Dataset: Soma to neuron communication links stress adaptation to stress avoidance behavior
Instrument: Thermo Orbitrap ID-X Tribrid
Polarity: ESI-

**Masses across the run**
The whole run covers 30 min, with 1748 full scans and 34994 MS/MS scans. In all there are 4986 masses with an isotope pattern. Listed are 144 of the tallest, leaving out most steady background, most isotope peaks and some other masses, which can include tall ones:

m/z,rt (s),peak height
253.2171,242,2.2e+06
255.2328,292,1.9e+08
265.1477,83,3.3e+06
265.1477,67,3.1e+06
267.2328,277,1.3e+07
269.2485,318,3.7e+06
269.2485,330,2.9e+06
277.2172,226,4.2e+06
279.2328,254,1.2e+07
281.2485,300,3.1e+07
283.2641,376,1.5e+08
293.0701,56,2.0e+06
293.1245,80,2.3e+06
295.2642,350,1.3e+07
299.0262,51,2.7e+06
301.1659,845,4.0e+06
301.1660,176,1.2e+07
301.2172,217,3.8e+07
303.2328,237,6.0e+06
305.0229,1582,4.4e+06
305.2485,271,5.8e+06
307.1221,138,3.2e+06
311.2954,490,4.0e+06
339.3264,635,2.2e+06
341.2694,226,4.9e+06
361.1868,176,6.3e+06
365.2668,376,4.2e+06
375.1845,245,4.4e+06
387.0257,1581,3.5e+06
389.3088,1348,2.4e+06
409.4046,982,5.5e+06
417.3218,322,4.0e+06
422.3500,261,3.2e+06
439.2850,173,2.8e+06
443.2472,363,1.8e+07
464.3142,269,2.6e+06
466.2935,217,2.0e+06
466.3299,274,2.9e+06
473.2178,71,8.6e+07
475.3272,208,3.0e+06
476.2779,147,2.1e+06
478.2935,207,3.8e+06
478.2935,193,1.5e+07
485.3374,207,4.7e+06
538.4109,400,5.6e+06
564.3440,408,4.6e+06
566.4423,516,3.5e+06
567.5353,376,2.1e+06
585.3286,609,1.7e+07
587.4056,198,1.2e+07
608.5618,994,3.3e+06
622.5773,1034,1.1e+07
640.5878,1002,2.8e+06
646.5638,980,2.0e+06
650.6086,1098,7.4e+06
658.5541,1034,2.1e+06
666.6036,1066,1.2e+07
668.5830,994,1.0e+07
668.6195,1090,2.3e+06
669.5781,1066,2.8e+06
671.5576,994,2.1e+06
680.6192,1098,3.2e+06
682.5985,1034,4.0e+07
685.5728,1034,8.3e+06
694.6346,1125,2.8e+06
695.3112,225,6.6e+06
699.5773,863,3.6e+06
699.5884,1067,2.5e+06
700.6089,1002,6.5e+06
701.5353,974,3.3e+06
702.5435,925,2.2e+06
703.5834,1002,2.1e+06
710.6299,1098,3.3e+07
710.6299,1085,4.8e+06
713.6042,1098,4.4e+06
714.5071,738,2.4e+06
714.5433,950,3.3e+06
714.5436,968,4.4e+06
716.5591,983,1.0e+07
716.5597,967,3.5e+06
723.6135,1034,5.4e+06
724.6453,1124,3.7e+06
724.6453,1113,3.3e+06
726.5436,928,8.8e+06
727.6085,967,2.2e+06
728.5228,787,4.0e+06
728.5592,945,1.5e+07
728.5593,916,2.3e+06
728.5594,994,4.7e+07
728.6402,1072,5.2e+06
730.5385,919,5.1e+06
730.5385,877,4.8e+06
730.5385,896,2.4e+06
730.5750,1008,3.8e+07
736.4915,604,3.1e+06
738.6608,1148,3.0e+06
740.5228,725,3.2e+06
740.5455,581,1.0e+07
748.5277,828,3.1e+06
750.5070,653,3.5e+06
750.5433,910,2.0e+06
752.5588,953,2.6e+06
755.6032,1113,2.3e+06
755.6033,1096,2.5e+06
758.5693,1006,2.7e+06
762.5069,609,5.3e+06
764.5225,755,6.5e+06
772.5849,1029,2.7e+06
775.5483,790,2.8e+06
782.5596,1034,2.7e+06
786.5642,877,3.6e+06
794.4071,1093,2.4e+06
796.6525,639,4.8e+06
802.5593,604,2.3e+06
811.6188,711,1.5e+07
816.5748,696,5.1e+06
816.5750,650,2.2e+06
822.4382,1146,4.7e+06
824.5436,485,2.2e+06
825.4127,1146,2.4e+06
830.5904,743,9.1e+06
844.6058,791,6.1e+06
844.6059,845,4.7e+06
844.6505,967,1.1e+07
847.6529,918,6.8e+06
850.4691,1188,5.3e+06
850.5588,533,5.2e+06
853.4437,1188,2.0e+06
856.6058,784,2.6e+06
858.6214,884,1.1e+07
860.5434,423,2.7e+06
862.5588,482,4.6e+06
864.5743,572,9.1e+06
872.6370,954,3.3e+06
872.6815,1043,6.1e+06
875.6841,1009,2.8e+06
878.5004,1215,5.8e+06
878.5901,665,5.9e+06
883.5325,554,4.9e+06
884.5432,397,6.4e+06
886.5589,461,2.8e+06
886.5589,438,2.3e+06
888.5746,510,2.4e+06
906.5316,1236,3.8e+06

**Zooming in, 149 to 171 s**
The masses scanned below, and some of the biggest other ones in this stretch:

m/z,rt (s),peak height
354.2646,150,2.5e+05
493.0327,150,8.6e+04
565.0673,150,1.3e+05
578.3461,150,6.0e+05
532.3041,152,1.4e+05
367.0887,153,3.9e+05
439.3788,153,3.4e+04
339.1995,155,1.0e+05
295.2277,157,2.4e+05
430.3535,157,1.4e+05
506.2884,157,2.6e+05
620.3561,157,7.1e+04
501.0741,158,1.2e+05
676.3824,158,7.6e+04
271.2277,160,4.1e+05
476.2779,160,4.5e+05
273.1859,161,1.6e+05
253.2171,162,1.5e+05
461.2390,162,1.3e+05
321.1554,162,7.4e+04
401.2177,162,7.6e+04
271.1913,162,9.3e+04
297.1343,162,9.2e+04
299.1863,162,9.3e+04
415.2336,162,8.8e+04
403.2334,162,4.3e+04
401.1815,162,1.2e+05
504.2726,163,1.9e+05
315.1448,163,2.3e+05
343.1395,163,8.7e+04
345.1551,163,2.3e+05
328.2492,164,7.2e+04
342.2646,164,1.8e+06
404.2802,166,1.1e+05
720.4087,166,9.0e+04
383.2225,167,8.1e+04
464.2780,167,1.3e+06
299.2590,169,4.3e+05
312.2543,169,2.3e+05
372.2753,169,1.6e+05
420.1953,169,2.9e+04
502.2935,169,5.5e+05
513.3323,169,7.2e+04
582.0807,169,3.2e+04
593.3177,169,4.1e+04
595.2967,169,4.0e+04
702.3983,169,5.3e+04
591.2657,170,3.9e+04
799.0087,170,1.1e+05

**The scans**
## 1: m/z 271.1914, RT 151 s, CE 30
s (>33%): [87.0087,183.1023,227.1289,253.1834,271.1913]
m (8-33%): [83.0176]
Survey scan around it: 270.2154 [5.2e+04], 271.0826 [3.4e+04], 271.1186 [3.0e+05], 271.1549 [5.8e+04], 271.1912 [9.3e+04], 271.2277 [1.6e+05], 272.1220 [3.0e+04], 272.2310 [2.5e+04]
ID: The ion is C15H27O4-.
Peak formulas, by exact mass: 271.1913 = C15H27O4- precursor | 227.1289 = C12H19O4- loss of C3H8 | 183.1023 = C10H15O3- loss of C5H12O | 87.0087 = C3H3O3-

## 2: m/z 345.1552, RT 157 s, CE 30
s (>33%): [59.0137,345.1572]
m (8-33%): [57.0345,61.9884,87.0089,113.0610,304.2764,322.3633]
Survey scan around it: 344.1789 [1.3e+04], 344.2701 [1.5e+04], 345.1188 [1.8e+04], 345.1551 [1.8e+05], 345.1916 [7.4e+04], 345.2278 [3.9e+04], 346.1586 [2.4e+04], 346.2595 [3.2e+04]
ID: The ion is C16H25O8-.
Peak formulas, by exact mass: 345.1572 = C16H25O8- precursor | 113.0610 = C6H9O2- | 87.0089 = C3H3O3- | 59.0137 = C2H3O2- | 57.0345 = C3H5O-

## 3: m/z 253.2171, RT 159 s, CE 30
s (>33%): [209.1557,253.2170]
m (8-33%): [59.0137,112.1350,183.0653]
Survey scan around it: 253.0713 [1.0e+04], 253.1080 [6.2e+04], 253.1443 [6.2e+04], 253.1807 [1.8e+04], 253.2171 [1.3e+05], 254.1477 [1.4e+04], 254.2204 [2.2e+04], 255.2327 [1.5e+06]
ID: Ion C16H29O2-, likely [M-H]- of C16H30O2; structure open. The spectrum may be mixed.

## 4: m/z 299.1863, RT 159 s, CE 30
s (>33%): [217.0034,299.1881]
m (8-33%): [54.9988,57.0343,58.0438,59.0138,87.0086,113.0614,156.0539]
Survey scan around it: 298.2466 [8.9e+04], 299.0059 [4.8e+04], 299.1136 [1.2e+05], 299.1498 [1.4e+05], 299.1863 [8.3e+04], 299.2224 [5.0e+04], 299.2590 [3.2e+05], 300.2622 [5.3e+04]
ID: Best ion formula, uncertain: C16H27O5-. A better scan would help confirm this. The spectrum may be mixed.

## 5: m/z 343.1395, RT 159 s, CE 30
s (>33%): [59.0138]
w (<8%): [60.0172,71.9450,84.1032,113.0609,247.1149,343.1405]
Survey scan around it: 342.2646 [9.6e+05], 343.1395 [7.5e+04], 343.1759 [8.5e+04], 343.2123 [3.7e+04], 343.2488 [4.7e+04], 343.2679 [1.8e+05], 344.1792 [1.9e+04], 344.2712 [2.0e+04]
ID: Best ion formula, uncertain: C16H23O8-. A better scan would help confirm this. The spectrum may be mixed.
Peak formulas, by exact mass: 343.1405 = C16H23O8- precursor | 59.0138 = C2H3O2-

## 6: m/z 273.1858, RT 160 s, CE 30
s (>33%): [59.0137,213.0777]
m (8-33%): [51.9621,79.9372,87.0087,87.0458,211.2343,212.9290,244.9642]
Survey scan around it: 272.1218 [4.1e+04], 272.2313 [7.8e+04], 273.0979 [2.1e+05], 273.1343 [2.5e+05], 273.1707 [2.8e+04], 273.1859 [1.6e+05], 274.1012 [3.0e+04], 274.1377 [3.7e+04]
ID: Not annotated. The spectrum may be mixed.

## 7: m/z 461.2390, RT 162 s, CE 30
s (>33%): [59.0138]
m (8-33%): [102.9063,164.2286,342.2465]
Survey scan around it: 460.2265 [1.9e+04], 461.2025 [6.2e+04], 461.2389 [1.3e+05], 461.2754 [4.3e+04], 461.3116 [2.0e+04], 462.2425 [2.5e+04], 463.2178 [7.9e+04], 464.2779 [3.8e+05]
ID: The ion is C22H37O10-. A better scan would help confirm this.
Peak formulas, by exact mass: 59.0138 = C2H3O2-

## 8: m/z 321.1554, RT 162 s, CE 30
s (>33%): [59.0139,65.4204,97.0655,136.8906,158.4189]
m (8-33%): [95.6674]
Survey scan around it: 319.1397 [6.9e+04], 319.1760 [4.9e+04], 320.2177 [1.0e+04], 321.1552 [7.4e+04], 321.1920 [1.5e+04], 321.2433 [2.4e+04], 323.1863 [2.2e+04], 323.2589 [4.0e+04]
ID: Best ion formula, uncertain: C14H25O8-.
Peak formulas, by exact mass: 97.0655 = C6H9O- | 59.0139 = C2H3O2-

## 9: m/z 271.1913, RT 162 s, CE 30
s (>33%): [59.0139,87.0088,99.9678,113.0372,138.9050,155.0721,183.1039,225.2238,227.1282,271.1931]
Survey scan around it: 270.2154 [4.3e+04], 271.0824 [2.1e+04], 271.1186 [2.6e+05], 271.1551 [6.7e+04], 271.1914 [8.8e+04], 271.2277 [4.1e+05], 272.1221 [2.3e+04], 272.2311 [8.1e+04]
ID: The ion is C15H27O4-. A better scan would help confirm this. The spectrum may be mixed.
Peak formulas, by exact mass: 271.1931 = C15H27O4- precursor | 227.1282 = C12H19O4- loss of C3H8 | 155.0721 = C8H11O3- | 87.0088 = C3H3O3- | 59.0139 = C2H3O2-

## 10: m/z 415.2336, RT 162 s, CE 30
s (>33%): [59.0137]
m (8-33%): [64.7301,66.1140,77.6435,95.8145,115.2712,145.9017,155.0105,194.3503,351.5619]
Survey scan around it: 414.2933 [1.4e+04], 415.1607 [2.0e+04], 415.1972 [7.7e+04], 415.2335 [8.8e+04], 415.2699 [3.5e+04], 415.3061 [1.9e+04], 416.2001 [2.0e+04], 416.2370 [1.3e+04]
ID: The ion is C21H35O8-. A better scan would help confirm this. Some main peaks are unassigned, so the spectrum may be mixed. The spectrum may be mixed.

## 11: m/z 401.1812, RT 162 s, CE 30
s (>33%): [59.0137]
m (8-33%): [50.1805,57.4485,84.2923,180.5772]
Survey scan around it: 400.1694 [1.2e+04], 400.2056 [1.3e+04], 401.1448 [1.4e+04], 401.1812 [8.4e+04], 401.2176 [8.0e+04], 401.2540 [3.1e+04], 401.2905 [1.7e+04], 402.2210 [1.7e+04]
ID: Best ion formula, uncertain: C19H29O9-. A better scan would help confirm this. The spectrum may be mixed.
Peak formulas, by exact mass: 59.0137 = C2H3O2-

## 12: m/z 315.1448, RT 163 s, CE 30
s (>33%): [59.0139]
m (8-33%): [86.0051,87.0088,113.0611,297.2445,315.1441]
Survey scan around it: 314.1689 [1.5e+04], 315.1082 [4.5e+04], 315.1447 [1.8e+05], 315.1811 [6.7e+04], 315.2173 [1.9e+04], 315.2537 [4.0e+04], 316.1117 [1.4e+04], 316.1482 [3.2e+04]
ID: Best ion formula, uncertain: C15H23O7-. A better scan would help confirm this.
Peak formulas, by exact mass: 315.1441 = C15H23O7- precursor | 113.0611 = C6H9O2- | 87.0088 = C3H3O3- | 59.0139 = C2H3O2-

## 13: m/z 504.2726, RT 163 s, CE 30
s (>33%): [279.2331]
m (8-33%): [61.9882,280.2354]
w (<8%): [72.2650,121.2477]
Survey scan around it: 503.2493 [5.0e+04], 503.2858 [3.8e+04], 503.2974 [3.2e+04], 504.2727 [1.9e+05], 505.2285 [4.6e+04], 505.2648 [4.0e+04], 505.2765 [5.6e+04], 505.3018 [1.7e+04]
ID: Ion C24H43NO8P-, likely [M-H]- of C24H44NO8P; structure open. A better scan would help confirm this.
Peak formulas, by exact mass: 279.2331 = C18H31O2-

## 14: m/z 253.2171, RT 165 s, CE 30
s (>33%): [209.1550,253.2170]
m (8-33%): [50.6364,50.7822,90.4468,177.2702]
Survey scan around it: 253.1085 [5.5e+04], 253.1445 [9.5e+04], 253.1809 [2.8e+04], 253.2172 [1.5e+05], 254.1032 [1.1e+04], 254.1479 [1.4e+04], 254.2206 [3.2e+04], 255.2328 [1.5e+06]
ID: The ion is C16H29O2-. A better scan would help confirm this. The spectrum may be mixed.
Peak formulas, by exact mass: 253.2170 = C16H29O2- precursor | 209.1550 = C13H21O2- loss of C3H8

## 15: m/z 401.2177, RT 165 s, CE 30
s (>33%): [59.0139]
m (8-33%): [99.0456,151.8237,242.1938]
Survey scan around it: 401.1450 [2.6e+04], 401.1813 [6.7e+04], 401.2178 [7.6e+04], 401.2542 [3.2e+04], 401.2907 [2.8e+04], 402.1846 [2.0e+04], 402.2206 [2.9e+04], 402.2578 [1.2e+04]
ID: The ion is C20H33O8-.
Peak formulas, by exact mass: 99.0456 = C5H7O2- | 59.0139 = C2H3O2-

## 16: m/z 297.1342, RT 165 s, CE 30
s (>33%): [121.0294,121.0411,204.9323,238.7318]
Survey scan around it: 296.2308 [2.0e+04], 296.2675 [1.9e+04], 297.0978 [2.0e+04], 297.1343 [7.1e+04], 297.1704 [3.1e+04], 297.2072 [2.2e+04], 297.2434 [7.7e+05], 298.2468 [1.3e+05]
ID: Best ion formula, uncertain: C15H21O6-. A better scan would help confirm this. The spectrum may be mixed.

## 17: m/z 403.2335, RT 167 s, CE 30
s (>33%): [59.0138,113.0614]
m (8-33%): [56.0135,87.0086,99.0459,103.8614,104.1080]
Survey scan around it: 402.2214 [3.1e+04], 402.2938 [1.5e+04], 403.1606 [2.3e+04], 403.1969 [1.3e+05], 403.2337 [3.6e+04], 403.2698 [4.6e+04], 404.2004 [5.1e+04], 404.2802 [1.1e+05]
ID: The ion is C20H35O8-.
Peak formulas, by exact mass: 113.0614 = C6H9O2- | 99.0459 = C5H7O2- | 87.0086 = C3H3O3- | 59.0138 = C2H3O2-

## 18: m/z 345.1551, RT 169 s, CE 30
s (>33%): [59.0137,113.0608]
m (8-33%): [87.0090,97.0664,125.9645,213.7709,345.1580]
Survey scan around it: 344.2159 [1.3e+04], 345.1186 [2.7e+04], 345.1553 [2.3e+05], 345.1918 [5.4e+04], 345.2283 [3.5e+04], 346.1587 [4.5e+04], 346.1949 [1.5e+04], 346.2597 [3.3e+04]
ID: The ion is C16H25O8-.
Peak formulas, by exact mass: 345.1580 = C16H25O8- precursor | 113.0608 = C6H9O2- | 97.0664 = C6H9O- | 87.0090 = C3H3O3- | 59.0137 = C2H3O2-

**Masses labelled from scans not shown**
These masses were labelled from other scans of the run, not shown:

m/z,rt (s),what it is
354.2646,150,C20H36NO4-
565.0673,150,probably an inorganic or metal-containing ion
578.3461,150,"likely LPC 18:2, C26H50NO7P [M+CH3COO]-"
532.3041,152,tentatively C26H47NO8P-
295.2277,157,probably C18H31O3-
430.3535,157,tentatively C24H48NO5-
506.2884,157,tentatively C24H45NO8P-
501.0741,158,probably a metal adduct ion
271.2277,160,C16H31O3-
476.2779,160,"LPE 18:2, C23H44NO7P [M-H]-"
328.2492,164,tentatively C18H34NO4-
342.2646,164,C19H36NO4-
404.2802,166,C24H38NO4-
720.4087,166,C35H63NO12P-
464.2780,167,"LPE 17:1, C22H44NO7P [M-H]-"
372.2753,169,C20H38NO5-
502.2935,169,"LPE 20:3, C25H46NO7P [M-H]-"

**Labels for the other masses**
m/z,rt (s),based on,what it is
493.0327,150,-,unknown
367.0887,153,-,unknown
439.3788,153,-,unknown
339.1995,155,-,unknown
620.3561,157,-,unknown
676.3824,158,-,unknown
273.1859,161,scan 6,unknown
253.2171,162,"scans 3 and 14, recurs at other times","probably C16H30O2 [M-H]- (the spectrum may be mixed) (perhaps background, or a peak's tail)"
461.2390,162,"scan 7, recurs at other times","probably C22H37O10- (perhaps background, or a peak's tail)"
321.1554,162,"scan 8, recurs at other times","tentatively C14H25O8- (perhaps background, or a peak's tail)"
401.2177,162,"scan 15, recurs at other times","C20H33O8- (perhaps background, or a peak's tail)"
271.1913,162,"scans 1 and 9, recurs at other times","C15H27O4- (perhaps background, or a peak's tail)"
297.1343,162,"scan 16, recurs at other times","tentatively C15H21O6- (the spectrum may be mixed) (perhaps background, or a peak's tail)"
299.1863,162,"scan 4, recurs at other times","tentatively C16H27O5- (the spectrum may be mixed) (perhaps background, or a peak's tail)"
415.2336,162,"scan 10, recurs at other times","probably C21H35O8- (the spectrum may be mixed) (perhaps background, or a peak's tail)"
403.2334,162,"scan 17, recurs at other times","C20H35O8- (perhaps background, or a peak's tail)"
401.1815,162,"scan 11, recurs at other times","tentatively C19H29O9- (the spectrum may be mixed) (perhaps background, or a peak's tail)"
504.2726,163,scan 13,probably C24H44NO8P [M-H]-
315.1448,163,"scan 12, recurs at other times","tentatively C15H23O7- (perhaps background, or a peak's tail)"
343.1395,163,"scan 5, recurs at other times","tentatively C16H23O8- (the spectrum may be mixed) (perhaps background, or a peak's tail)"
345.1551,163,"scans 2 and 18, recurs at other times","C16H25O8- (perhaps background, or a peak's tail)"
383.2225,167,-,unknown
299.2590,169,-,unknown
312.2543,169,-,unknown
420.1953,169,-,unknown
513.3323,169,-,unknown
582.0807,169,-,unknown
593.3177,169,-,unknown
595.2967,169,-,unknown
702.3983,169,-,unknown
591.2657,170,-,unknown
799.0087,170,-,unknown